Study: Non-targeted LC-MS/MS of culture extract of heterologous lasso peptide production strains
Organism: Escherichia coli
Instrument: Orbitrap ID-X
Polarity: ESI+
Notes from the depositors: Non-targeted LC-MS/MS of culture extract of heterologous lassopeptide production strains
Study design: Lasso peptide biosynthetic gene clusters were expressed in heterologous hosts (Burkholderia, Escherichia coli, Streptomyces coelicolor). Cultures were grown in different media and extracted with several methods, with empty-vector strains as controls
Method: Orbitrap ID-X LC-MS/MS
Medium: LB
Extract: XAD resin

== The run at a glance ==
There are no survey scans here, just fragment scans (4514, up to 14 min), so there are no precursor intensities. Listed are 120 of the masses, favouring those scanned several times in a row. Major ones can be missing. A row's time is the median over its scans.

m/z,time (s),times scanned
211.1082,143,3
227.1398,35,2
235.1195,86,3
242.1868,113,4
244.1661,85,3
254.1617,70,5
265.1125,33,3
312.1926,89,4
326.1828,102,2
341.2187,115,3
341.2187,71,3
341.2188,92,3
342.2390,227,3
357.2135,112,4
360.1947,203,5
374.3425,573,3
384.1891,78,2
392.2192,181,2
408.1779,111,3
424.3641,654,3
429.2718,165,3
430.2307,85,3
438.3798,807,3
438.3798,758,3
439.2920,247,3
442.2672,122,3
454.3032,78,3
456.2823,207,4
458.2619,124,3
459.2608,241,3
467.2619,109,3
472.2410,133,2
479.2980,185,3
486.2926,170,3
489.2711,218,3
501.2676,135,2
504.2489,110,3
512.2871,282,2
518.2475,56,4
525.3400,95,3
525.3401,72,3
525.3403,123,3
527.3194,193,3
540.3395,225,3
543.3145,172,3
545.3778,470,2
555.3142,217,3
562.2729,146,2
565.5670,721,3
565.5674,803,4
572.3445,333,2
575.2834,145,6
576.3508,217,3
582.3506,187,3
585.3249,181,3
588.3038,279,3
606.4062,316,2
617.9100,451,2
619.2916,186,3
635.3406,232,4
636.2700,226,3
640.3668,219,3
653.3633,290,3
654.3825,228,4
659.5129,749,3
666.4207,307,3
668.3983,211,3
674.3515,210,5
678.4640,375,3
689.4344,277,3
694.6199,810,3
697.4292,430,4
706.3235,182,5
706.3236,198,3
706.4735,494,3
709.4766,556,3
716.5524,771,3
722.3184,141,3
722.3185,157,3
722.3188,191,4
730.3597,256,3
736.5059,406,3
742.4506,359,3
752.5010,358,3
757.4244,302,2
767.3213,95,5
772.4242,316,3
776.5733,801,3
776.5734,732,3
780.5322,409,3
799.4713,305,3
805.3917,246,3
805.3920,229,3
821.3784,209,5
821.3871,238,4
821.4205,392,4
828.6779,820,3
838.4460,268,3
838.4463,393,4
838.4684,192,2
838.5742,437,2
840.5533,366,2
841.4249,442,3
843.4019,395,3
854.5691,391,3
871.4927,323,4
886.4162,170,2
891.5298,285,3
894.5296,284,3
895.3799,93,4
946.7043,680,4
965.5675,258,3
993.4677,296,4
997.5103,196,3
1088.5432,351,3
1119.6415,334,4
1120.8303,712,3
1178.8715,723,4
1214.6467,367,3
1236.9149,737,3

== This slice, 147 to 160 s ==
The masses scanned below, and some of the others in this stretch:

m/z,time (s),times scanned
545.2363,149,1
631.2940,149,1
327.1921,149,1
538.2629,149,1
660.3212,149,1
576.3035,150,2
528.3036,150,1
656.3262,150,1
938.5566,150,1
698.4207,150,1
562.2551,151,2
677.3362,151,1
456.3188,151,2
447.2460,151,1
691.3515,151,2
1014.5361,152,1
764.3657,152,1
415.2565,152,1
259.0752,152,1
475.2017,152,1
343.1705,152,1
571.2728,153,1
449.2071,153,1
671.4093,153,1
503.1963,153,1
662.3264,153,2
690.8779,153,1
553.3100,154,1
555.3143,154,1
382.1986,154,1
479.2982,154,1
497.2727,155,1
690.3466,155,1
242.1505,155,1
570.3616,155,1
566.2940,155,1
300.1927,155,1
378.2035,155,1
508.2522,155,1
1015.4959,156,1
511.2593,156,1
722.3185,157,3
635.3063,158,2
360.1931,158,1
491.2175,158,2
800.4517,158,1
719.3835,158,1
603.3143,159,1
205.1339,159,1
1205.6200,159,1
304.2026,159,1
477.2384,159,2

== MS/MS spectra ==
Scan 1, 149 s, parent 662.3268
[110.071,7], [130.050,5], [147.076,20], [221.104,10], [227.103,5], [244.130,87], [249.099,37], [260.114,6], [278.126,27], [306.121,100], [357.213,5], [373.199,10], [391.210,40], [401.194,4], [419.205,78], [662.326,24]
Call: Ion C29H44N9O9+, likely [M+H]+ of C29H43N9O9; structure open. Estimated probability 0.97.
Peak formulas, by exact mass: 110.071 = C5H8N3+; 130.050 = C5H8NO3+; 147.076 = C5H11N2O3+; 221.104 = C10H13N4O2+; 227.103 = C10H15N2O4+; 249.099 = C11H13N4O3+; 260.114 = C12H14N5O2+; 278.126 = C12H16N5O3+; 373.199 = C18H25N6O3+; 419.205 = C19H27N6O5+; 662.326 = C29H44N9O9+ (precursor)
Candidates for C29H43N9O9 [M+H]+, with the chance of each: CC(C)CC(NC(=O)CNC(=O)C(Cc1cnc[nH]1)NC(=O)C1CCC(=O)N1)C(=O)N1CCCC1C(=O)NC(CCC(N)=O)C(=O)O (in silico): 0.12; CCC(C)C(NC(=O)CNC(=O)C(Cc1cnc[nH]1)NC(=O)C1CCC(=O)N1)C(=O)N1CCCC1C(=O)NC(CCC(N)=O)C(=O)O (in silico): 0.09; none of these: 0.79

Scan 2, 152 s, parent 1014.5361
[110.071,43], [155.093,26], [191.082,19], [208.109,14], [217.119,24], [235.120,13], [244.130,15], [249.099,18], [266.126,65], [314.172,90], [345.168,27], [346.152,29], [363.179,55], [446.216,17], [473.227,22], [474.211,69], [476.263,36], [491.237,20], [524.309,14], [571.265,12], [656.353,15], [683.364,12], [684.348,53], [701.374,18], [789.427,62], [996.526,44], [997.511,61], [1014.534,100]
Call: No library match. Formula: undetermined. Precursor loses NH3 to 997.511, H2O to 996.526. By mass alone: 155.093 C6H11N4O+, 110.071 C5H8N3+.

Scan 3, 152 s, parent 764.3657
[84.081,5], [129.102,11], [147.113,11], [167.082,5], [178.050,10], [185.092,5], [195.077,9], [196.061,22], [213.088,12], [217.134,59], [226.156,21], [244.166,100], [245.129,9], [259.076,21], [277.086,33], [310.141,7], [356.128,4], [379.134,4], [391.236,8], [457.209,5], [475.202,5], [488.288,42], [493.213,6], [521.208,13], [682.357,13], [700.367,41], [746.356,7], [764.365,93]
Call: Ion C35H54N7O10S+, likely [M+H]+ of C35H53N7O10S; structure open. Estimated probability 0.95.
Peak formulas, by exact mass: 84.081 = C5H10N+; 129.102 = C6H13N2O+; 147.113 = C6H15N2O2+; 167.082 = C8H11N2O2+; 185.092 = C8H13N2O3+; 195.077 = C9H11N2O3+; 217.134 = C13H17N2O+; 226.156 = C11H20N3O2+; 244.166 = C11H22N3O3+; 245.129 = C14H17N2O2+; 521.208 = C24H33N4O7S+; 746.356 = C35H52N7O9S+ (loss of H2O); 764.365 = C35H54N7O10S+ (precursor)
Candidates for C35H53N7O10S [M+H]+, with the chance of each: CS(=O)CCC(NC(=O)C(N)CCC(=O)O)C(=O)N1CCCC1C(=O)NC(Cc1ccccc1)C(=O)N1CCCC1C(=O)NC(CCCCN)C(=O)O (in silico): 0.23; none of these: 0.77

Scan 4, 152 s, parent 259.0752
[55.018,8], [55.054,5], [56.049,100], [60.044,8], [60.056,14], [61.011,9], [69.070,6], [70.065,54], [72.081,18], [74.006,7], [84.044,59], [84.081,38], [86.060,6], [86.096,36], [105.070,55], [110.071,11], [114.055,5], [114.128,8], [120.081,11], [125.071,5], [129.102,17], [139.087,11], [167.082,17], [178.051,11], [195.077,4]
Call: Ion C10H15N2O4S+, likely [M+H]+ of C10H14N2O4S; structure open. Estimated probability 0.79.
Peak formulas, by exact mass: 55.018 = C3H3O+; 55.054 = C4H7+; 56.049 = C3H6N+; 60.044 = C2H6NO+; 61.011 = C2H5S+; 69.070 = C5H9+; 70.065 = C4H8N+; 72.081 = C4H10N+; 74.006 = C2H4NS+; 84.044 = C4H6NO+; 84.081 = C5H10N+; 86.060 = C4H8NO+; 86.096 = C5H12N+; 105.070 = C8H9+; 114.055 = C5H8NO2+; 120.081 = C8H10N+; 125.071 = C6H9N2O+; 129.102 = C6H13N2O+; 139.087 = C7H11N2O+; 167.082 = C8H11N2O2+ (loss of C2H4O2S); 178.051 = C9H8NO3+; 195.077 = C9H11N2O3+ (loss of CH4OS)

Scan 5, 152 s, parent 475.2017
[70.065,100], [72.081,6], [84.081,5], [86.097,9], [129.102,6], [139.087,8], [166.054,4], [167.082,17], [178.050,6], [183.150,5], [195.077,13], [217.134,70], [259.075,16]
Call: Ion formula probably C23H31N4O5S+. Estimated probability 0.56.
Peak formulas, by exact mass: 70.065 = C4H8N+; 72.081 = C4H10N+; 84.081 = C5H10N+; 86.097 = C5H12N+; 129.102 = C6H13N2O+; 139.087 = C7H11N2O+; 166.054 = C5H12NO3S+; 167.082 = C8H11N2O2+; 178.050 = C9H8NO3+; 183.150 = C10H19N2O+; 195.077 = C9H11N2O3+; 217.134 = C13H17N2O+

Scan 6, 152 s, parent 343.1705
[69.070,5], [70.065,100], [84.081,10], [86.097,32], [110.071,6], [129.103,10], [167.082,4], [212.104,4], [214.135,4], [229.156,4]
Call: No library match. Formula: undetermined. By mass alone: 129.103 C6H13N2O+, 110.071 C5H8N3+, 86.097 C5H12N+, 84.081 C5H10N+, 70.065 C4H8N+, 69.070 C5H9+.

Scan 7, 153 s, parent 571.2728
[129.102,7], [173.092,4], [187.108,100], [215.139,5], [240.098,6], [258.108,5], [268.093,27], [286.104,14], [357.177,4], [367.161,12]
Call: Ion C24H39N6O10+, likely [M+H]+ of C24H38N6O10; structure open. Estimated probability 0.81.
Peak formulas, by exact mass: 129.102 = C6H13N2O+; 173.092 = C7H13N2O3+; 187.108 = C8H15N2O3+; 215.139 = C10H19N2O3+; 240.098 = C10H14N3O4+; 258.108 = C10H16N3O5+; 268.093 = C11H14N3O5+; 286.104 = C11H16N3O6+

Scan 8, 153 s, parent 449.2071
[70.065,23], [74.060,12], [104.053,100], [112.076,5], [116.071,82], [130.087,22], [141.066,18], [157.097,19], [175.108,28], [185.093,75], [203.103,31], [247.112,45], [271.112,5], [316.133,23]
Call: Tentatively CSCCC(NC(=O)C(NC(=O)C(N)C(C)O)C(C)O)C(=O)N1CCCC1C(=O)O or a related isomer (C18H32N4O7S, [M+H]+). Estimated probability 0.55.
Peak formulas, by exact mass: 70.065 = C4H8N+; 74.060 = C3H8NO+; 104.053 = C4H10NS+; 112.076 = C6H10NO+; 116.071 = C5H10NO2+; 130.087 = C6H12NO2+; 141.066 = C6H9N2O2+; 157.097 = C7H13N2O2+; 175.108 = C7H15N2O3+; 185.093 = C8H13N2O3+; 203.103 = C8H15N2O4+; 247.112 = C10H19N2O3S+; 271.112 = C12H19N2O3S+; 316.133 = C13H22N3O4S+

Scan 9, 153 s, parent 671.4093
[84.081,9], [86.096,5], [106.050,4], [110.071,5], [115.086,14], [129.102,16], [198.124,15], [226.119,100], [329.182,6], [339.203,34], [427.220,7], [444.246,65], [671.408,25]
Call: Ion C30H55N8O9+, likely [M+H]+ of C30H54N8O9; structure open. Estimated probability 0.99.
Peak formulas, by exact mass: 84.081 = C5H10N+; 86.096 = C5H12N+; 106.050 = C3H8NO3+; 110.071 = C5H8N3+; 115.086 = C5H11N2O+; 129.102 = C6H13N2O+; 198.124 = C9H16N3O2+; 226.119 = C10H16N3O3+; 427.220 = C19H31N4O7+; 444.246 = C19H34N5O7+; 671.408 = C30H55N8O9+ (precursor)

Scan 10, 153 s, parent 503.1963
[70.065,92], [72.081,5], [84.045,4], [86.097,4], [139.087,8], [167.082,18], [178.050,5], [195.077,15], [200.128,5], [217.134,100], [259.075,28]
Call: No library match. Formula: undetermined. By mass alone: 167.082 C8H11N2O2+, 139.087 C7H11N2O+, 70.065 C4H8N+.

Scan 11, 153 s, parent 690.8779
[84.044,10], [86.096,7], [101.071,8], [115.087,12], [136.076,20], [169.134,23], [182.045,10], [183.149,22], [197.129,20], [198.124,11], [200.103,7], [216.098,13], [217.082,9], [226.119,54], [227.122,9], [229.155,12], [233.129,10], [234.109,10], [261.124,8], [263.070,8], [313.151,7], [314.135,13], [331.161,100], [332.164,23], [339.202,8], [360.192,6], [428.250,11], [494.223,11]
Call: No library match. Formula: undetermined. By mass alone: 169.134 C9H17N2O+, 136.076 C8H10NO+, 115.087 C5H11N2O+, 101.071 C4H9N2O+, 86.096 C5H12N+, 84.044 C4H6NO+.

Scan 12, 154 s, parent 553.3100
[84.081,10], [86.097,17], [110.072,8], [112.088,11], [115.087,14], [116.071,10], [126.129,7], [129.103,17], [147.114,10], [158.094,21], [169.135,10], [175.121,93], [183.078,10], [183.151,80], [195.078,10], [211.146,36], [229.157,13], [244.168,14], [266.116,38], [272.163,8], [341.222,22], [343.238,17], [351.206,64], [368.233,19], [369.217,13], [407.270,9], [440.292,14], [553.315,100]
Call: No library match. Formula: undetermined. By mass alone: 116.071 C5H10NO2+, 115.087 C5H11N2O+, 86.097 C5H12N+, 84.081 C5H10N+.

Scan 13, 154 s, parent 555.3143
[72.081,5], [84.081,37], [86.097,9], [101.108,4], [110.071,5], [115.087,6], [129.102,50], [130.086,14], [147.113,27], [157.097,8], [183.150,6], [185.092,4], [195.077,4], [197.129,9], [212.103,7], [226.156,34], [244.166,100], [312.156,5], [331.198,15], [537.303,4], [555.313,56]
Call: Ion C25H43N6O8+, likely [M+H]+ of C25H42N6O8; structure open. A better scan would help confirm this. Estimated probability 0.78.
Peak formulas, by exact mass: 72.081 = C4H10N+; 84.081 = C5H10N+; 86.097 = C5H12N+; 101.108 = C5H13N2+; 110.071 = C5H8N3+; 115.087 = C5H11N2O+; 129.102 = C6H13N2O+; 130.086 = C6H12NO2+; 147.113 = C6H15N2O2+; 157.097 = C7H13N2O2+; 183.150 = C10H19N2O+; 185.092 = C8H13N2O3+; 195.077 = C9H11N2O3+; 197.129 = C10H17N2O2+; 212.103 = C9H14N3O3+; 226.156 = C11H20N3O2+; 244.166 = C11H22N3O3+; 312.156 = C14H22N3O5+; 331.198 = C14H27N4O5+; 537.303 = C25H41N6O7+ (loss of H2O); 555.313 = C25H43N6O8+ (precursor)

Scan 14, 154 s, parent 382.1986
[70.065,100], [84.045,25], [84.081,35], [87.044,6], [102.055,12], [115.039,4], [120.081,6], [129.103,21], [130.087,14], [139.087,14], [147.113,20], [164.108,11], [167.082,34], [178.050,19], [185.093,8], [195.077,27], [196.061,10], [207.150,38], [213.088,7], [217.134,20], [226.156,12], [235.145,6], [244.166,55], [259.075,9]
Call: Ion formula probably C18H28N3O6+. Another ion of the same compound would help confirm this. Estimated probability 0.54.
Peak formulas, by exact mass: 70.065 = C4H8N+; 84.045 = C4H6NO+; 84.081 = C5H10N+; 87.044 = C4H7O2+; 102.055 = C4H8NO2+; 115.039 = C5H7O3+; 120.081 = C8H10N+; 129.103 = C6H13N2O+; 130.087 = C6H12NO2+; 139.087 = C7H11N2O+; 147.113 = C6H15N2O2+; 164.108 = C10H14NO+; 167.082 = C8H11N2O2+; 178.050 = C9H8NO3+; 185.093 = C8H13N2O3+; 195.077 = C9H11N2O3+; 196.061 = C9H10NO4+; 207.150 = C12H19N2O+; 213.088 = C9H13N2O4+; 217.134 = C13H17N2O+; 226.156 = C11H20N3O2+; 235.145 = C13H19N2O2+; 244.166 = C11H22N3O3+

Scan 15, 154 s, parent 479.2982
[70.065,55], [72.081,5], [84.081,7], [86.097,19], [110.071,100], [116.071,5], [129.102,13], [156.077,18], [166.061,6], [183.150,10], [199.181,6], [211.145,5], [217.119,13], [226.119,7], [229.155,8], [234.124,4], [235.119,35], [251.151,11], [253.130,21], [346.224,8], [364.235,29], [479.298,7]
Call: Ion C23H39N6O5+, likely [M+H]+ of C23H38N6O5; structure open. Estimated probability 0.97.
Peak formulas, by exact mass: 70.065 = C4H8N+; 72.081 = C4H10N+; 84.081 = C5H10N+; 86.097 = C5H12N+; 110.071 = C5H8N3+; 116.071 = C5H10NO2+; 129.102 = C6H13N2O+; 156.077 = C6H10N3O2+; 166.061 = C7H8N3O2+; 183.150 = C10H19N2O+; 199.181 = C11H23N2O+; 211.145 = C11H19N2O2+; 226.119 = C10H16N3O3+; 229.155 = C11H21N2O3+; 234.124 = C12H16N3O2+; 235.119 = C11H15N4O2+; 251.151 = C12H19N4O2+; 253.130 = C11H17N4O3+; 346.224 = C18H28N5O2+; 364.235 = C18H30N5O3+; 479.298 = C23H39N6O5+ (precursor)

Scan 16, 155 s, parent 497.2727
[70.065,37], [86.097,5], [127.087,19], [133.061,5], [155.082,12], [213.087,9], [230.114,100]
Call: Tentatively CCC(C)C(NC(=O)C1CCCN1C(=O)CN)C(=O)N1CCCC1C(=O)NC(CC(N)=O)C(=O)O or a related isomer (C22H36N6O7, [M+H]+). Estimated probability 0.52. Class: Polypeptides.
Peak formulas, by exact mass: 70.065 = C4H8N+; 86.097 = C5H12N+; 127.087 = C6H11N2O+; 133.061 = C4H9N2O3+; 155.082 = C7H11N2O2+; 213.087 = C9H13N2O4+; 230.114 = C9H16N3O4+
Candidates for C22H36N6O7 [M+H]+, with the chance of each: CCC(C)C(NC(=O)C1CCCN1C(=O)CN)C(=O)N1CCCC1C(=O)NC(CC(N)=O)C(=O)O: 0.20; CC(C)CC(NC(=O)C1CCCN1C(=O)CN)C(=O)N1CCCC1C(=O)NC(CC(N)=O)C(=O)O (in silico): 0.06; none of these: 0.74

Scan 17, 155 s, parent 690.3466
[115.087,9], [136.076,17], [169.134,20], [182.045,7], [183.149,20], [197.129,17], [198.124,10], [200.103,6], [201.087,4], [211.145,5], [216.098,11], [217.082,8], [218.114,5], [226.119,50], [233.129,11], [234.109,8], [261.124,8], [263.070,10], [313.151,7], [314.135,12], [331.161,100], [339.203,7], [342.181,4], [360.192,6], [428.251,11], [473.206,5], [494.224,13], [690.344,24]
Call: Ion C32H48N7O10+, likely [M+H]+ of C32H47N7O10; structure open. Estimated probability 0.99.
Peak formulas, by exact mass: 115.087 = C5H11N2O+; 136.076 = C8H10NO+; 169.134 = C9H17N2O+; 182.045 = C8H8NO4+; 183.149 = C10H19N2O+; 197.129 = C10H17N2O2+; 198.124 = C9H16N3O2+; 200.103 = C8H14N3O3+; 201.087 = C8H13N2O4+; 211.145 = C11H19N2O2+; 216.098 = C8H14N3O4+; 217.082 = C8H13N2O5+; 218.114 = C8H16N3O4+; 226.119 = C10H16N3O3+; 233.129 = C13H17N2O2+; 234.109 = C8H16N3O5+; 261.124 = C14H17N2O3+; 263.070 = C17H11O3+; 313.151 = C13H21N4O5+; 342.181 = C19H24N3O3+; 494.224 = C22H32N5O8+; 690.344 = C32H48N7O10+ (precursor)

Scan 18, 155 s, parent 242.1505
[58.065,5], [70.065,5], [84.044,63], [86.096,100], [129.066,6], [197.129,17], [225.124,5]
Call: Composition C11H20N3O3+; not identified further. Possibly formed in the source. Estimated probability 0.99.
Peak formulas, by exact mass: 58.065 = C3H8N+; 70.065 = C4H8N+; 84.044 = C4H6NO+; 86.096 = C5H12N+; 129.066 = C5H9N2O2+; 197.129 = C10H17N2O2+ (loss of CH3NO); 225.124 = C11H17N2O3+ (loss of NH3)

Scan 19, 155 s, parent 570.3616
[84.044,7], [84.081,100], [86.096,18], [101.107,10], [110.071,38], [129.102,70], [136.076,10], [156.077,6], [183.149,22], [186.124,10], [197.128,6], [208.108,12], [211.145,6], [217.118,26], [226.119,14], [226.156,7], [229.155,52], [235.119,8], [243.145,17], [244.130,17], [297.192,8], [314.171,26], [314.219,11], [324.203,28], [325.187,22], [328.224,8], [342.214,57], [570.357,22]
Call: Ion formula probably C26H48N7O7+. Estimated probability 0.59.
Peak formulas, by exact mass: 84.044 = C4H6NO+; 84.081 = C5H10N+; 86.096 = C5H12N+; 101.107 = C5H13N2+; 110.071 = C5H8N3+; 129.102 = C6H13N2O+; 136.076 = C8H10NO+; 156.077 = C6H10N3O2+; 183.149 = C10H19N2O+; 186.124 = C8H16N3O2+; 197.128 = C10H17N2O2+; 208.108 = C10H14N3O2+; 211.145 = C11H19N2O2+; 217.118 = C9H17N2O4+; 226.119 = C10H16N3O3+; 226.156 = C11H20N3O2+; 229.155 = C11H21N2O3+; 235.119 = C11H15N4O2+; 243.145 = C10H19N4O3+; 244.130 = C10H18N3O4+; 314.171 = C14H24N3O5+; 314.219 = C14H28N5O3+; 325.187 = C15H25N4O4+; 328.224 = C16H30N3O4+; 342.214 = C15H28N5O4+; 570.357 = C26H48N7O7+ (precursor)

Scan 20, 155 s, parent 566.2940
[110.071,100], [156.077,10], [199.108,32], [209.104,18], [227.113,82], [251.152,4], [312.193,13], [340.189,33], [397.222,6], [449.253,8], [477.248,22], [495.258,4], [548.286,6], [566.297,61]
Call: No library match. Formula: undetermined. By mass alone: 156.077 C6H10N3O2+, 110.071 C5H8N3+.

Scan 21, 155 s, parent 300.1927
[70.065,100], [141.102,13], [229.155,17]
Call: Ion C14H26N3O4+, likely [M+H]+ of C14H25N3O4; structure open. Estimated probability 0.99.
Peak formulas, by exact mass: 70.065 = C4H8N+; 141.102 = C7H13N2O+; 229.155 = C11H21N2O3+ (loss of C3H5NO)
Candidates for C14H25N3O4 [M+H]+, with the chance of each: Ala-Pro-Ile, CCC(C)C(NC(=O)C1CCCN1C(=O)C(C)N)C(=O)O: 0.48; Ala-Pro-Leu, CC(C)CC(NC(=O)C1CCCN1C(=O)C(C)N)C(=O)O: 0.12; none of these: 0.40

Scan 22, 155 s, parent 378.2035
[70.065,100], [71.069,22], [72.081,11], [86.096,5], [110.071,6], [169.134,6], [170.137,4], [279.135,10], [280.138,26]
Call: Ion C19H28N3O5+, likely [M+H]+ of C19H27N3O5; structure open. Estimated probability 0.93.
Peak formulas, by exact mass: 70.065 = C4H8N+; 72.081 = C4H10N+; 86.096 = C5H12N+; 110.071 = C5H8N3+; 169.134 = C9H17N2O+; 279.135 = C14H19N2O4+ (loss of C5H9NO)

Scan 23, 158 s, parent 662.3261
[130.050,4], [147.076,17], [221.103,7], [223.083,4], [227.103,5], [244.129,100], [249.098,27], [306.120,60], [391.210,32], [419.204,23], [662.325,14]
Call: Ion C29H44N9O9+, likely [M+H]+ of C29H43N9O9; structure open. Estimated probability 0.98. Class: Polypeptides.
Peak formulas, by exact mass: 130.050 = C5H8NO3+; 147.076 = C5H11N2O3+; 221.103 = C10H13N4O2+; 223.083 = C9H11N4O3+; 227.103 = C10H15N2O4+; 244.129 = C10H18N3O4+; 249.098 = C11H13N4O3+; 662.325 = C29H44N9O9+ (precursor)
Candidates for C29H43N9O9 [M+H]+, with the chance of each: CC(C)CC(NC(=O)CNC(=O)C(Cc1cnc[nH]1)NC(=O)C1CCC(=O)N1)C(=O)N1CCCC1C(=O)NC(CCC(N)=O)C(=O)O (in silico): 0.12; CCC(C)C(NC(=O)CNC(=O)C(Cc1cnc[nH]1)NC(=O)C1CCC(=O)N1)C(=O)N1CCCC1C(=O)NC(CCC(N)=O)C(=O)O (in silico): 0.09; none of these: 0.79

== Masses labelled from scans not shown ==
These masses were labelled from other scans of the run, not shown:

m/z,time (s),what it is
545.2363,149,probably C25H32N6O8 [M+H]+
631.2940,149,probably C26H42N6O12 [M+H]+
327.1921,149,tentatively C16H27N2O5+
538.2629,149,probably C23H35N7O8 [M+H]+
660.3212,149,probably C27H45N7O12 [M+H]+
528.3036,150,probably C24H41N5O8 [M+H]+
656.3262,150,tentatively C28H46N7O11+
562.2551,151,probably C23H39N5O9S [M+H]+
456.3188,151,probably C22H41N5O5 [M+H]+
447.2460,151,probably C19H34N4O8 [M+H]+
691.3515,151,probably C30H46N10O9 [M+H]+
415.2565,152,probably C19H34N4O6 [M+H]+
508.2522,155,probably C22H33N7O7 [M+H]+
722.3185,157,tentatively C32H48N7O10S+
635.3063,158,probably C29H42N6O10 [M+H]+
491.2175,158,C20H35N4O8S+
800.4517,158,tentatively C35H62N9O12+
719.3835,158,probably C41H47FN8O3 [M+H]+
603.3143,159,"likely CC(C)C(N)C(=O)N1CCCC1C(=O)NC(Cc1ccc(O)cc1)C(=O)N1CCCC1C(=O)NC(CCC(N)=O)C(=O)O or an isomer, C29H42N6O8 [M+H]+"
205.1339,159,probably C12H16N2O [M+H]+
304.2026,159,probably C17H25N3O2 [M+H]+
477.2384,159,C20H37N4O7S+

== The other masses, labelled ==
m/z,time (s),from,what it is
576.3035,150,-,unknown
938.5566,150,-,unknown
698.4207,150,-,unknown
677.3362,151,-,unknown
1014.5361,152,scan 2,unknown
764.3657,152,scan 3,probably C35H53N7O10S [M+H]+
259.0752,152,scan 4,probably C10H14N2O4S [M+H]+
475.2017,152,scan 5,tentatively C23H31N4O5S+
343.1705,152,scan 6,unknown
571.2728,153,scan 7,probably C24H38N6O10 [M+H]+
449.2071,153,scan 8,"tentatively CSCCC(NC(=O)C(NC(=O)C(N)C(C)O)C(C)O)C(=O)N1CCCC1C(=O)O or an isomer, C18H32N4O7S [M+H]+"
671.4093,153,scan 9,probably C30H54N8O9 [M+H]+
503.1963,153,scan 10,unknown
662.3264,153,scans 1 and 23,probably C29H43N9O9 [M+H]+
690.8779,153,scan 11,unknown
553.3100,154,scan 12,unknown
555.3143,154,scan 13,probably C25H42N6O8 [M+H]+
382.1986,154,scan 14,tentatively C18H28N3O6+
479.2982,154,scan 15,probably C23H38N6O5 [M+H]+
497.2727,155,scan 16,"tentatively CCC(C)C(NC(=O)C1CCCN1C(=O)CN)C(=O)N1CCCC1C(=O)NC(CC(N)=O)C(=O)O or an isomer, C22H36N6O7 [M+H]+"
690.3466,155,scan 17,probably C32H47N7O10 [M+H]+
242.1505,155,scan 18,C11H20N3O3+
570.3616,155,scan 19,tentatively C26H48N7O7+
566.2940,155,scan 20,unknown
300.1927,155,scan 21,probably C14H25N3O4 [M+H]+
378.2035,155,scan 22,probably C19H27N3O5 [M+H]+
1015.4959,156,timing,probably [2M+H]+ of the molecule that gives 508.2522 (C22H33N7O7)
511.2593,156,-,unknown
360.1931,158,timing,probably [M+H-H2O]+ of the molecule that gives 378.2035 (C19H27N3O5)
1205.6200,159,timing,probably [2M+H]+ of the molecule that gives 603.3143 (C29H42N6O8)

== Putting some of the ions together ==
- At 155 s, 2 masses probably come from one molecule, C19H27N3O5: 378.2035 [M+H]+ and 360.1931 [M+H-H2O]+.
- At 155 s, 2 masses probably come from one molecule, C22H33N7O7: 508.2522 [M+H]+ and 1015.4959 [2M+H]+.
- At 159 s, 2 masses probably come from one molecule, likely CC(C)C(N)C(=O)N1CCCC1C(=O)NC(Cc1ccc(O)cc1)C(=O)N1CCCC1C(=O)NC(CCC(N)=O)C(=O)O or an isomer (C29H42N6O8): 603.3143 [M+H]+ and 1205.6200 [2M+H]+.